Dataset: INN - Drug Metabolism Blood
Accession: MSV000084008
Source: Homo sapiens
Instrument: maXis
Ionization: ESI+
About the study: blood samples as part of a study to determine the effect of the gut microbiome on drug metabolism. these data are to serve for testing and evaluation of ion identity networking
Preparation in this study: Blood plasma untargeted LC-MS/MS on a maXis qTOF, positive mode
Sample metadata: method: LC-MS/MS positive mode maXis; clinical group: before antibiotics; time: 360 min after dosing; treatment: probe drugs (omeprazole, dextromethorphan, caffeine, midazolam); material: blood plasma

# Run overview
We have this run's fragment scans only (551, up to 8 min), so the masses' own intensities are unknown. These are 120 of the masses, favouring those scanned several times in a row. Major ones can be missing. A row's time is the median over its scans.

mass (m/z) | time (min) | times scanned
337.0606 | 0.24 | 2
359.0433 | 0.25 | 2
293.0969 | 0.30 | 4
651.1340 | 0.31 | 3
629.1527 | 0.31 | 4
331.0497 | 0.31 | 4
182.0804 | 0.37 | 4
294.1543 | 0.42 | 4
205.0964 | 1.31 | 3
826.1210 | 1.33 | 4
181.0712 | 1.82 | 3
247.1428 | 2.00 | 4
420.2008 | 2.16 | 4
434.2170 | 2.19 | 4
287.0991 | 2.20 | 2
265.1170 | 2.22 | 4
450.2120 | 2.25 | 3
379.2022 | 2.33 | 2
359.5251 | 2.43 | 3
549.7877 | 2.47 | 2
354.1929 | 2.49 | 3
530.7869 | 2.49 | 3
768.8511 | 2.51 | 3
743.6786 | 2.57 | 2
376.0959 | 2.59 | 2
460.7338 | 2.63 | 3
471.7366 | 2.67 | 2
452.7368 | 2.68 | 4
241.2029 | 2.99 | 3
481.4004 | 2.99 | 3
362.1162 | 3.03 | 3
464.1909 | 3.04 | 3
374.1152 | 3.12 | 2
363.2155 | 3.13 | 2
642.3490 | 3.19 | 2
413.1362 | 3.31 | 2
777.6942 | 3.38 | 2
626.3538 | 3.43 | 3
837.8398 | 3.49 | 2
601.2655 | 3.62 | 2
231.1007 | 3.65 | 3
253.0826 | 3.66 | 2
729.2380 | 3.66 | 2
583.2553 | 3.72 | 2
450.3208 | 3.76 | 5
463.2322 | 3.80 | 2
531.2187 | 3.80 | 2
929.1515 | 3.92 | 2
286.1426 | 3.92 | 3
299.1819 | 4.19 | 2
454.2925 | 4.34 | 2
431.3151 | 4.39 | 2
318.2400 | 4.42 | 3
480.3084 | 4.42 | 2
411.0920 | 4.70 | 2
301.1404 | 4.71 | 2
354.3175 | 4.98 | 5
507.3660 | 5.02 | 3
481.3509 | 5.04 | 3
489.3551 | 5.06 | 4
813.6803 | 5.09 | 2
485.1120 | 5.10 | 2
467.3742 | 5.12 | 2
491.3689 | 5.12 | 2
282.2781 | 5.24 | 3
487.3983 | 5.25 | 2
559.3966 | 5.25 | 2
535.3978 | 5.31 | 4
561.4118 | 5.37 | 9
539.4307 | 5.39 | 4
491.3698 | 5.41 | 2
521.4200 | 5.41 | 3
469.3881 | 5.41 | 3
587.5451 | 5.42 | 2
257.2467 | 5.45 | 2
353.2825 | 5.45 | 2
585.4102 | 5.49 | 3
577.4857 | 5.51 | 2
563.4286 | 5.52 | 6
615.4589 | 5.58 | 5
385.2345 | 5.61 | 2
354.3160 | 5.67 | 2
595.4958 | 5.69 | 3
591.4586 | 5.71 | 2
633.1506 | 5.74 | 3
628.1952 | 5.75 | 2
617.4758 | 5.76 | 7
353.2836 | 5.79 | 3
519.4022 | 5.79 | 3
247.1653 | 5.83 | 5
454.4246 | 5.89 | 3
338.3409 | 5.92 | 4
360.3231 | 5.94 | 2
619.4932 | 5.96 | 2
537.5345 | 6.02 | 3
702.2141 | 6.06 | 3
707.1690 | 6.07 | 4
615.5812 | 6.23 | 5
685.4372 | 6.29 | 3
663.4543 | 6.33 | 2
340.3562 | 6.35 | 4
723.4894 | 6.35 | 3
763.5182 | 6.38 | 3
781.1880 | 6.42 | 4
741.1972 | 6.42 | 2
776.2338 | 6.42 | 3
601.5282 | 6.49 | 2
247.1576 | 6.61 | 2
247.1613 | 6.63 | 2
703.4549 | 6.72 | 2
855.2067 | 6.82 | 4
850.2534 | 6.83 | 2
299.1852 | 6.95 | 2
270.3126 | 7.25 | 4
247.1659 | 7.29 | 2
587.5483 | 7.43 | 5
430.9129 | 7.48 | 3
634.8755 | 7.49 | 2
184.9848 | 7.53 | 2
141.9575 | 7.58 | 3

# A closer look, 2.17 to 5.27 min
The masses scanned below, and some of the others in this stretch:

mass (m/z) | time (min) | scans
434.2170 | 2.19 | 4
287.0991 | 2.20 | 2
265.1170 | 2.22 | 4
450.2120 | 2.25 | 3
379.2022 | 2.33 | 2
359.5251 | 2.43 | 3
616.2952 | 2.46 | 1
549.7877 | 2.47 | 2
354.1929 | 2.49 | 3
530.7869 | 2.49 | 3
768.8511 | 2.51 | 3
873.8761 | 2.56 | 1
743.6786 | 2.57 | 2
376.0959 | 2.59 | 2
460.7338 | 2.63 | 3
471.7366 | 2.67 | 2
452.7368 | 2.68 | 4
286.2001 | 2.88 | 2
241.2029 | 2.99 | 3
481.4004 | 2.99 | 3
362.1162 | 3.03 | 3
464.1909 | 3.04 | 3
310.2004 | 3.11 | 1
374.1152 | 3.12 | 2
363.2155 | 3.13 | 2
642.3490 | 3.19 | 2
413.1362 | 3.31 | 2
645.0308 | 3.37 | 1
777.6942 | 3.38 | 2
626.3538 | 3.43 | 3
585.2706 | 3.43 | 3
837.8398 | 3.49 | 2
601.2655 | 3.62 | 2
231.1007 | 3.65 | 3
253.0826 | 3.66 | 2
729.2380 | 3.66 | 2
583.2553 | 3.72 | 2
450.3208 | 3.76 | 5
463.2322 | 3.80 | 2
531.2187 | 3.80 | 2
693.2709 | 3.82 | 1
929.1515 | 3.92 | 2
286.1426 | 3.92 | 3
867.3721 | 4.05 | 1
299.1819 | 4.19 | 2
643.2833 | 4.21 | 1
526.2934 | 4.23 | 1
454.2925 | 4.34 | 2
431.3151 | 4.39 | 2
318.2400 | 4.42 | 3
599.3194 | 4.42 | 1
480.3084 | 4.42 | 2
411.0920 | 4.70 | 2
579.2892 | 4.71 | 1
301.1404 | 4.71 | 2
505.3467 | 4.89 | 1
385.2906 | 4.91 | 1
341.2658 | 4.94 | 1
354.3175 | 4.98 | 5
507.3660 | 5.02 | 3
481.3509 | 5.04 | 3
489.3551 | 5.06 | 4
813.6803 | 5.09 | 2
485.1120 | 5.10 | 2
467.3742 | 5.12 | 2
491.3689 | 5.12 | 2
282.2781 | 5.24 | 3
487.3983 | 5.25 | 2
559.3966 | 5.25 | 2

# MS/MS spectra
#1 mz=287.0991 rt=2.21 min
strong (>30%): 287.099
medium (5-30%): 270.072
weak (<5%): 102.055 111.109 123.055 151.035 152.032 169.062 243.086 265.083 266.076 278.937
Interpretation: [M+Na]+ of C13H16N2O4: Phenylacetylglutamine, NC(=O)CCC(NC(=O)Cc1ccccc1)C(=O)O. Estimated probability 0.96. Class: Carboxylic acids and derivatives.
Chance of each structure for C13H16N2O4 [M+Na]+:
- 0.96 Phenylacetylglutamine, NC(=O)CCC(NC(=O)Cc1ccccc1)C(=O)O
- 0.04 something else
Peaks:
- 102.055 C4H8NO2+ (C9H8NNaO2 lost)
- 123.055 C6H7N2O+ (C7H9NaO3 lost)
- 151.035 C6H8NaO3+ (C7H8N2O lost)
- 270.072 C13H13NNaO4+ (NH3 lost)
- 287.099 C13H16N2NaO4+ precursor

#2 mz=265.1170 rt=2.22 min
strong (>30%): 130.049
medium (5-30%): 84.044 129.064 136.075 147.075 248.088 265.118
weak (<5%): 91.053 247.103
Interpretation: Elutes with scan 1, and the two masses fit one molecule, C13H16N2O4, as [M+Na]+ there and [M+H]+ here. Neutral formula C13H16N2O4 ([M+H]+); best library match Phenylacetylglutamine, SMILES NC(=O)CCC(NC(=O)Cc1ccccc1)C(=O)O.
Peaks:
- 84.044 C4H6NO+ (C9H11NO3 lost)
- 91.053 C7H7+ benzyl/tropylium
- 129.064 C5H9N2O2+ (C8H8O2 lost)
- 130.049 C5H8NO3+ (C8H9NO lost)
- 136.075 C8H10NO+ (C5H7NO3 lost)
- 147.075 C5H11N2O3+ (C8H6O lost)
- 248.088 C13H14NO4+ (NH3 lost)
- 265.118 C13H17N2O4+ precursor

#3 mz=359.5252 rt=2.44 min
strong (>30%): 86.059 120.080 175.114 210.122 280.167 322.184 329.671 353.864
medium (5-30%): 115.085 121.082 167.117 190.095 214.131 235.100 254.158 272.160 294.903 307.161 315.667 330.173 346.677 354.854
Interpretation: Fragments with one fitting formula: 115.085 C5H11N2O+, 86.059 C4H8NO+.

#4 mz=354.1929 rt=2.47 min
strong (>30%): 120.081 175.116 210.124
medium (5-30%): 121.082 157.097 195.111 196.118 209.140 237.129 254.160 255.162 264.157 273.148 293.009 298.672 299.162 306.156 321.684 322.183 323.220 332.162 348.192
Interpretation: Unknown.

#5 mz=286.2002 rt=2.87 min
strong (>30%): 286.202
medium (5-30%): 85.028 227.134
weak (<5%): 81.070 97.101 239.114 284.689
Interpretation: Composition C15H28NO4+; not identified further. A better scan would help confirm this. Estimated probability 0.93.
Peaks:
- 81.070 C6H9+
- 85.028 C4H5O2+
- 97.101 C7H13+ (C8H15NO4 lost)
- 286.202 C15H28NO4+ precursor

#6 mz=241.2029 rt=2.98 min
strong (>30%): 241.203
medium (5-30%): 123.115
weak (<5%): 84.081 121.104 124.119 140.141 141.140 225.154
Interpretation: Fragments with one fitting formula: 140.141 C9H18N+, 84.081 C5H10N+. Ranked ion formulas (unconfirmed): C12H25N4O+, score 0.11.

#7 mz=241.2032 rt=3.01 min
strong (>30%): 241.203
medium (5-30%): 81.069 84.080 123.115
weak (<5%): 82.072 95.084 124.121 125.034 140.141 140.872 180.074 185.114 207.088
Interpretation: Fragments with one fitting formula: 140.141 C9H18N+, 84.080 C5H10N+. Ranked ion formulas (unconfirmed): C12H25N4O+, score 0.30.

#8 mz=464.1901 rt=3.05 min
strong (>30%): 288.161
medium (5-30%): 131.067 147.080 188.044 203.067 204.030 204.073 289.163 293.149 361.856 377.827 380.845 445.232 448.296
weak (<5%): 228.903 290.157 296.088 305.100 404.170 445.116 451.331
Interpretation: Likely formula C23H29NO9 ([M+H]+, ion C23H30NO9+). Estimated probability 0.90.
Chance of each structure for C23H29NO9 [M+H]+:
- 0.20 COc1cc(C=CC=CC(=O)N2CCCCC2)ccc1OC1OC(C(=O)O)C(O)C(O)C1O (in silico)
- 0.80 something else
Peaks:
- 147.080 C10H11O+
- 203.067 C12H11O3+
- 204.030 C10H6NO4+
- 288.161 C17H22NO3+ (C6H8O6 lost)
- 290.157 C13H24NO6+ (C10H6O3 lost)
- 293.149 C20H21O2+ (C3H9NO7 lost)
- 305.100 C16H17O6+ (C7H13NO3 lost)
- 404.170 C21H26NO7+ (C2H4O2 lost)

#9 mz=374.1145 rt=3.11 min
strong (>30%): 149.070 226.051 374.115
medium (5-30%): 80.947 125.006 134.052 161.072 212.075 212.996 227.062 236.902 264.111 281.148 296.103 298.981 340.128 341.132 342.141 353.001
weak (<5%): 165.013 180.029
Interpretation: Ranked ion formulas (unconfirmed): C16H19F3N3O2S+, score 0.27.

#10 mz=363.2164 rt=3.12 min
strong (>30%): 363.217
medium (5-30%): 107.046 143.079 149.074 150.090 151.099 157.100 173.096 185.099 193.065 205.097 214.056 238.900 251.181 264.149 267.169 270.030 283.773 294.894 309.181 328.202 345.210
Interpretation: Best ion formula, uncertain: C21H31O5+.

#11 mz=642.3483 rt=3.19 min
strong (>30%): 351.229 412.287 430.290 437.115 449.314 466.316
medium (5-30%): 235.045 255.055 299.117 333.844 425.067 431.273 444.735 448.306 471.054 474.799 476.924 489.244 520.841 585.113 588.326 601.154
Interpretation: Best ion formula, uncertain: C32H52NO12+. A better scan would help confirm this. Estimated probability 0.73.
Chance of each structure for C32H51NO12 [M+H]+:
- 0.24 CC(CCC(=O)NCC(=O)O)C1CCC2C3C(O)CC4CC(OC5OC(C(=O)O)C(O)C(O)C5O)CCC4(C)C3CC(O)C12C
- 0.04 CC(CCC(=O)NCC(=O)O)C1CCC2C3CCC4CC(OC5OC(C(=O)O)C(O)C(O)C5O)CC(O)C4(C)C3CC(O)C12C
- 0.72 something else
Peaks:
- 235.045 C8H11O8+
- 351.229 C24H31O2+
- 430.290 C26H40NO4+
- 431.273 C26H39O5+
- 448.306 C26H42NO5+ (C6H10O7 lost)
- 466.316 C26H44NO6+ (C6H8O6 lost)

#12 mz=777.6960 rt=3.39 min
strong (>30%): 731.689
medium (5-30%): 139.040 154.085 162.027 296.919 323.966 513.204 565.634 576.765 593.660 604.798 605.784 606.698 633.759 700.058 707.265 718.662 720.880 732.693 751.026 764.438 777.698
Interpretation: Best ion formula, uncertain: C47H94NaO6+. A better scan would help confirm this. Estimated probability 0.90.
Peaks:
- 139.040 C7H7O3+
- 593.660 C41H85O+ (C6H9NaO5 lost)
- 731.689 C46H92NaO4+ (CH2O2 lost)
- 777.698 C47H94NaO6+ precursor

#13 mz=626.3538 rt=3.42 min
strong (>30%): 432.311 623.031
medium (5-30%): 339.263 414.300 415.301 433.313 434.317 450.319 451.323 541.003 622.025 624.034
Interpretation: Likely formula C32H51NO11 ([M+H]+, ion C32H52NO11+).

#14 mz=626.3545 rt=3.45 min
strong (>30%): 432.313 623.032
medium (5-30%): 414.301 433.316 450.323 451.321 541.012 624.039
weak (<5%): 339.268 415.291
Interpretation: Likely formula C32H51NO11 ([M+H]+, ion C32H52NO11+). Much of the strong signal is not assigned to this ion.

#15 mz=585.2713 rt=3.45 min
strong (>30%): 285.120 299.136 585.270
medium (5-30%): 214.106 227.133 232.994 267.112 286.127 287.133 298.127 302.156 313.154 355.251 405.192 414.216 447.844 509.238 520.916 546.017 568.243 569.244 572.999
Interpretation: Best ion formula, uncertain: C33H37N4O6+. Estimated probability 0.66.
Peaks:
- 214.106 C10H16NO4+
- 227.133 C6H19N4O5+
- 267.112 C16H15N2O2+
- 286.127 C13H20NO6+
- 287.133 C11H19N4O5+
- 298.127 C14H20NO6+
- 302.156 C14H24NO6+
- 355.251 C21H31N4O+
- 568.243 C33H34N3O6+ (NH3 lost)
- 585.270 C33H37N4O6+ precursor

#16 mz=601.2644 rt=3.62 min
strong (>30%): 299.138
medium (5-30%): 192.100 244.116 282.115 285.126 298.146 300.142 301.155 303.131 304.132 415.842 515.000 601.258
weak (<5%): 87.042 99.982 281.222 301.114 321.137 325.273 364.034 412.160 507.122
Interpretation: Best ion formula, uncertain: C33H37N4O7+. A better scan would help confirm this. Estimated probability 0.69.
Peaks:
- 244.116 C11H18NO5+
- 285.126 C21H17O+
- 304.132 C20H18NO2+
- 601.258 C33H37N4O7+ precursor

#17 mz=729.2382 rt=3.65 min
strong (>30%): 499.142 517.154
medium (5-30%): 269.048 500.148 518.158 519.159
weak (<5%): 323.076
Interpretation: Ranked ion formulas (unconfirmed): C34H42NaO16+, score 0.17.

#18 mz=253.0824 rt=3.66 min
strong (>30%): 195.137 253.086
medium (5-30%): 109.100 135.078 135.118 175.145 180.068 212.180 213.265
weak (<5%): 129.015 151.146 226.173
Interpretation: Composition C14H14NaO3+; not identified further. Another ion of the same compound would help confirm this. Much of the strong signal is not assigned to this ion.

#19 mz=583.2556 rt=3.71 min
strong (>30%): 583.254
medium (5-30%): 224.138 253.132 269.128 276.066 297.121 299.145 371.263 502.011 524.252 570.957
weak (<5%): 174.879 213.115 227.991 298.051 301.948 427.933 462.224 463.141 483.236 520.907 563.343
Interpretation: Best ion formula, uncertain: C33H35N4O6+. Estimated probability 0.66.
Peaks:
- 224.138 C11H18N3O2+
- 253.132 C16H17N2O+
- 297.121 C17H17N2O3+
- 462.224 C28H32NO5+ (C5H3N3O lost)
- 483.236 C29H31N4O3+ (C4H4O3 lost)
- 524.252 C32H34N3O4+ (CHNO2 lost)
- 583.254 C33H35N4O6+ precursor

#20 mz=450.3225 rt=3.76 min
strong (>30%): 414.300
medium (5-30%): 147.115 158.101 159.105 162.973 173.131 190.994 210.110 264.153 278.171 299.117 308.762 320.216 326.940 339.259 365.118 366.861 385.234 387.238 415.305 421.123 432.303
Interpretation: Likely formula C26H43NO5 ([M+H]+, ion C26H44NO5+).

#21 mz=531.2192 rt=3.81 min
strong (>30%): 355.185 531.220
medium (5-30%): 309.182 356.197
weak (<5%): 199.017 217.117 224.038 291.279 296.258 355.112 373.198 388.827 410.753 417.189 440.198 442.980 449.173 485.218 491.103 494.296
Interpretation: Composition C26H36NaO10+; not identified further. A better scan would help confirm this. Estimated probability 0.95.
Peaks:
- 217.117 C12H18NaO2+
- 355.112 C18H20NaO6+ (C8H16O4 lost)
- 355.185 C20H28NaO4+ (C6H8O6 lost)
- 531.220 C26H36NaO10+ precursor

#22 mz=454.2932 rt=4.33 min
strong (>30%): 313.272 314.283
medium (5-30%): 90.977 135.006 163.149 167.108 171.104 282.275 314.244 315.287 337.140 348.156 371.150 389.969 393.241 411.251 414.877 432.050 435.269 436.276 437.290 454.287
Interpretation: Tentative: LPE 16:0 (C21H44NO7P, [M+H]+).
Peaks:
- 282.275 C18H36NO+ (C3H9O6P lost)
- 313.272 C19H37O3+ (C2H8NO4P lost)
- 393.241 C19H38O6P+ (C2H7NO lost)
- 454.287 C21H45NO7P+ precursor

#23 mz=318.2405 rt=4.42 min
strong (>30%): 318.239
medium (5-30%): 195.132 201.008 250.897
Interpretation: Best ion formula, uncertain: C18H33NNaO2+. Another ion of the same compound would help confirm this.

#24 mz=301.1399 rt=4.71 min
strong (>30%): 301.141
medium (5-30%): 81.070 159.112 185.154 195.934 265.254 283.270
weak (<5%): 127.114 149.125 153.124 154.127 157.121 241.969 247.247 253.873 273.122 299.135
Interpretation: Best ion formula, uncertain: C16H22NaO4+. A better scan would help confirm this.

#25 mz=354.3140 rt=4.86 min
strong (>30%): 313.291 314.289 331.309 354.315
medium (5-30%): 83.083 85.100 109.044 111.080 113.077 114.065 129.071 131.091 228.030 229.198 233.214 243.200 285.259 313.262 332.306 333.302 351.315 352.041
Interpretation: Fragments with one fitting formula: 85.100 C6H13+, 83.083 C6H11+.

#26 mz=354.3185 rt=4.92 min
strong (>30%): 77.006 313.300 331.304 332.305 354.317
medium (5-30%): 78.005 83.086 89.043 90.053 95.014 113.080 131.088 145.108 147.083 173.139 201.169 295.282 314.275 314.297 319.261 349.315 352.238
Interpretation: Fragments with one fitting formula: 113.080 C4H9N4+, 90.053 C3H8NO2+, 83.086 C6H11+.

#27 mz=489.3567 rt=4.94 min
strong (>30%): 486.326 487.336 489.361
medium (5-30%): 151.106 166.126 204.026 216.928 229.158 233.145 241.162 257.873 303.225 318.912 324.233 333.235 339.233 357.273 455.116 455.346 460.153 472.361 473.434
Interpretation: Composition C30H49O5+; not identified further. A better scan would help confirm this. Much of the strong signal is not assigned to this ion.

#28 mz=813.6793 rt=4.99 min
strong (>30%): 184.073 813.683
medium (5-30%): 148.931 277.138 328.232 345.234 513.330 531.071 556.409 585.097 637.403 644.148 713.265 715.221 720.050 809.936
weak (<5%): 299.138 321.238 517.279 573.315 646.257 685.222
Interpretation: Best ion formula, uncertain: C47H94N2O6P+. Estimated probability 0.58.
Peaks:
- 556.409 C31H59NO5P+
- 813.683 C47H94N2O6P+ precursor

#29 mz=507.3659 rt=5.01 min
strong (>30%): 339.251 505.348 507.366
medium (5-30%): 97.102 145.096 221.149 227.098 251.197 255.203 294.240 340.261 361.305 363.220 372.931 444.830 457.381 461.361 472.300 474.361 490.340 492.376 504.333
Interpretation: Best ion formula, uncertain: C28H52NaO6+. A better scan would help confirm this.

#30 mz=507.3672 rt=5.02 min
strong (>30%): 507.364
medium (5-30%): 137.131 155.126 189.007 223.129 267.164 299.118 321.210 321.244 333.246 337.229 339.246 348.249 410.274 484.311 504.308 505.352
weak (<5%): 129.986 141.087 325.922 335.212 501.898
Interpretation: Best ion formula, uncertain: C28H52NaO6+. A better scan would help confirm this.

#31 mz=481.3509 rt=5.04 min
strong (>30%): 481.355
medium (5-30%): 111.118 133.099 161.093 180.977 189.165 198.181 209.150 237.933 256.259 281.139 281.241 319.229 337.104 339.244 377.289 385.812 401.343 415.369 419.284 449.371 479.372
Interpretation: Fragments with one fitting formula: 111.118 C8H15+.

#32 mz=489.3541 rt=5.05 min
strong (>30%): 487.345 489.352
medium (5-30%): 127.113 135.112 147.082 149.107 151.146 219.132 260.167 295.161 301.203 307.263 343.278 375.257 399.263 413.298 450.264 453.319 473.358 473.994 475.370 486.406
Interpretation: Best ion formula, uncertain: C30H49O5+. A better scan would help confirm this.

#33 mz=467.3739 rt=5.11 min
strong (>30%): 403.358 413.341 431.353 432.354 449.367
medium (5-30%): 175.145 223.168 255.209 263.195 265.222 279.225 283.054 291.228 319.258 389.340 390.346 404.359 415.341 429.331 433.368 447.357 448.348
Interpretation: Best ion formula, uncertain: C28H51O5+. Estimated probability 0.55.
Peaks:
- 175.145 C13H19+
- 223.168 C14H23O2+
- 255.209 C19H27+
- 291.228 C19H31O2+ (C9H20O3 lost)
- 319.258 C21H35O2+ (C7H16O3 lost)
- 389.340 C26H45O2+ (C2H6O3 lost)
- 403.358 C27H47O2+ (CH2O2 + H2O lost)
- 413.341 C28H45O2+ (3 H2O lost)
- 415.341 C24H47O5+ (C4H4 lost)
- 431.353 C28H47O3+ (2 H2O lost)

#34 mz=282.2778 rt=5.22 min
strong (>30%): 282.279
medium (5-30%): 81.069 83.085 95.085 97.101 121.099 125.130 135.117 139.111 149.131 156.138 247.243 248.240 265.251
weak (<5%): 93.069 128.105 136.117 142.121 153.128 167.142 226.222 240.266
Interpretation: [M+H]+ of C18H35NO. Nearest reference: FA 18:1 amide; the fit is partial.
Peaks:
- 81.069 C6H9+
- 83.085 C6H11+ (C12H25NO lost)
- 93.069 C7H9+
- 95.085 C7H11+ (C11H25NO lost)
- 97.101 C7H13+ (C11H23NO lost)
- 121.099 C9H13+
- 128.105 C7H14NO+ (C11H22 lost)
- 135.117 C10H15+
- 139.111 C9H15O+ (C9H21N lost)
- 142.121 C8H16NO+ (C10H20 lost)
- 149.131 C11H17+
- 153.128 C10H17O+ (C8H19N lost)
- 156.138 C9H18NO+ (C9H18 lost)
- 167.142 C11H19O+ (C7H17N lost)
- 247.243 C18H31+ (H2O + NH3 lost)
- 265.251 C18H33O+ (NH3 lost)
- 282.279 C18H36NO+ precursor

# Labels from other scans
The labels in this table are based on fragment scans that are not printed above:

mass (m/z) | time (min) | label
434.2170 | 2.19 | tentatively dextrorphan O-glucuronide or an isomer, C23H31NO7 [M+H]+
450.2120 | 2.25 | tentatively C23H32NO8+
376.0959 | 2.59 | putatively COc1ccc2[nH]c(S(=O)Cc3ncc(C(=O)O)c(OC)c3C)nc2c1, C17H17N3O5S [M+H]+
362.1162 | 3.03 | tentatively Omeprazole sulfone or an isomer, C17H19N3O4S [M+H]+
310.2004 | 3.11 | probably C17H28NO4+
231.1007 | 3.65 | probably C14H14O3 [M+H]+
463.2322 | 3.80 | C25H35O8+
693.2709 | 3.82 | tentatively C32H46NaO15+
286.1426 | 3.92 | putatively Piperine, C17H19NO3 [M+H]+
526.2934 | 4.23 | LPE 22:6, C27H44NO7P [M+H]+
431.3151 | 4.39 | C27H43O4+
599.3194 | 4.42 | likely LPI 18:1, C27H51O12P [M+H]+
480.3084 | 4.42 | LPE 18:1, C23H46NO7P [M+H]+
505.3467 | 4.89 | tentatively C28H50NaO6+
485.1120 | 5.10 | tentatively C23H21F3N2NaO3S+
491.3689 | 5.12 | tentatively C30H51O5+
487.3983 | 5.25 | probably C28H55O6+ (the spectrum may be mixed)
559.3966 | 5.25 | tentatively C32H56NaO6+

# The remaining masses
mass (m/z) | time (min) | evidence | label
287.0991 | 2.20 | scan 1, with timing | probably [M+Na]+ of the molecule that gives 265.1170 (putatively Phenylacetylglutamine)
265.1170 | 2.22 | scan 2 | putatively Phenylacetylglutamine, C13H16N2O4 [M+H]+
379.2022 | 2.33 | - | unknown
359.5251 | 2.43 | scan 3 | unknown
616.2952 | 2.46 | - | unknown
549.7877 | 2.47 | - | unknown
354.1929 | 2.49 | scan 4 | unknown
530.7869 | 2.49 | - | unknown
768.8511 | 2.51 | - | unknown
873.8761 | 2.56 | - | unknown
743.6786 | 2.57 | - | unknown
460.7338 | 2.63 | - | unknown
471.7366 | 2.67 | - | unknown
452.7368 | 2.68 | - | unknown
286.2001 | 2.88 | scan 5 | probably C15H28NO4+
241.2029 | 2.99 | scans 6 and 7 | unknown
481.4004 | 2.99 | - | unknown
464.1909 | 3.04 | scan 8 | probably C23H29NO9 [M+H]+
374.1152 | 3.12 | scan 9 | unknown
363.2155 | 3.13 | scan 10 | tentatively C21H31O5+
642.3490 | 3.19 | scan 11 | tentatively C32H52NO12+
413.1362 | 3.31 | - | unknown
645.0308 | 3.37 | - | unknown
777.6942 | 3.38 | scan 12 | tentatively C47H94NaO6+
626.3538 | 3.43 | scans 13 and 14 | probably C32H51NO11 [M+H]+
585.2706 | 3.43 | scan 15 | tentatively C33H37N4O6+
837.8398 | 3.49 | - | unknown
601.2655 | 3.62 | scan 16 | tentatively C33H37N4O7+
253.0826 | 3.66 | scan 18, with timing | probably [M+Na]+ of the molecule that gives 231.1007 (C14H14O3)
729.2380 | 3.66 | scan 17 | unknown
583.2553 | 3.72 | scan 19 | tentatively C33H35N4O6+
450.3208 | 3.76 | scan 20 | probably C26H43NO5 [M+H]+
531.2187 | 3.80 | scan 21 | probably C26H36NaO10+
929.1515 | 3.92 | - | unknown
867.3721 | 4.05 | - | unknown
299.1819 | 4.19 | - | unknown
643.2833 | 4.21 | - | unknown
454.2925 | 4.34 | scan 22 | tentatively LPE 16:0 or an isomer, C21H44NO7P [M+H]+
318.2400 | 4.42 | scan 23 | tentatively C18H33NNaO2+
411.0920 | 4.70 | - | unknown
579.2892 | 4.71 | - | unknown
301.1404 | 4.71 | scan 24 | tentatively C16H22NaO4+
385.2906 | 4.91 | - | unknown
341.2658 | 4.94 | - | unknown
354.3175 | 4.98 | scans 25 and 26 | unknown
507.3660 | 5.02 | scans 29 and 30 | tentatively C28H52NaO6+
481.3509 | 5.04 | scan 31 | unknown
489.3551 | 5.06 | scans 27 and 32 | probably C30H49O5+ (the spectrum may be mixed)
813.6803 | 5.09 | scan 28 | tentatively C47H94N2O6P+
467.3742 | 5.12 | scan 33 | tentatively C28H51O5+
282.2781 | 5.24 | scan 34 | tentatively FA 18:1 amide or an isomer, C18H35NO [M+H]+, usually a lab contaminant

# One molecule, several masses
- At 2.22 min, 2 masses probably come from one molecule, putatively Phenylacetylglutamine (C13H16N2O4): 265.1170 [M+H]+ and 287.0991 [M+Na]+.
- At 3.65 min, 2 masses probably come from one molecule, C14H14O3: 231.1007 [M+H]+ and 253.0826 [M+Na]+.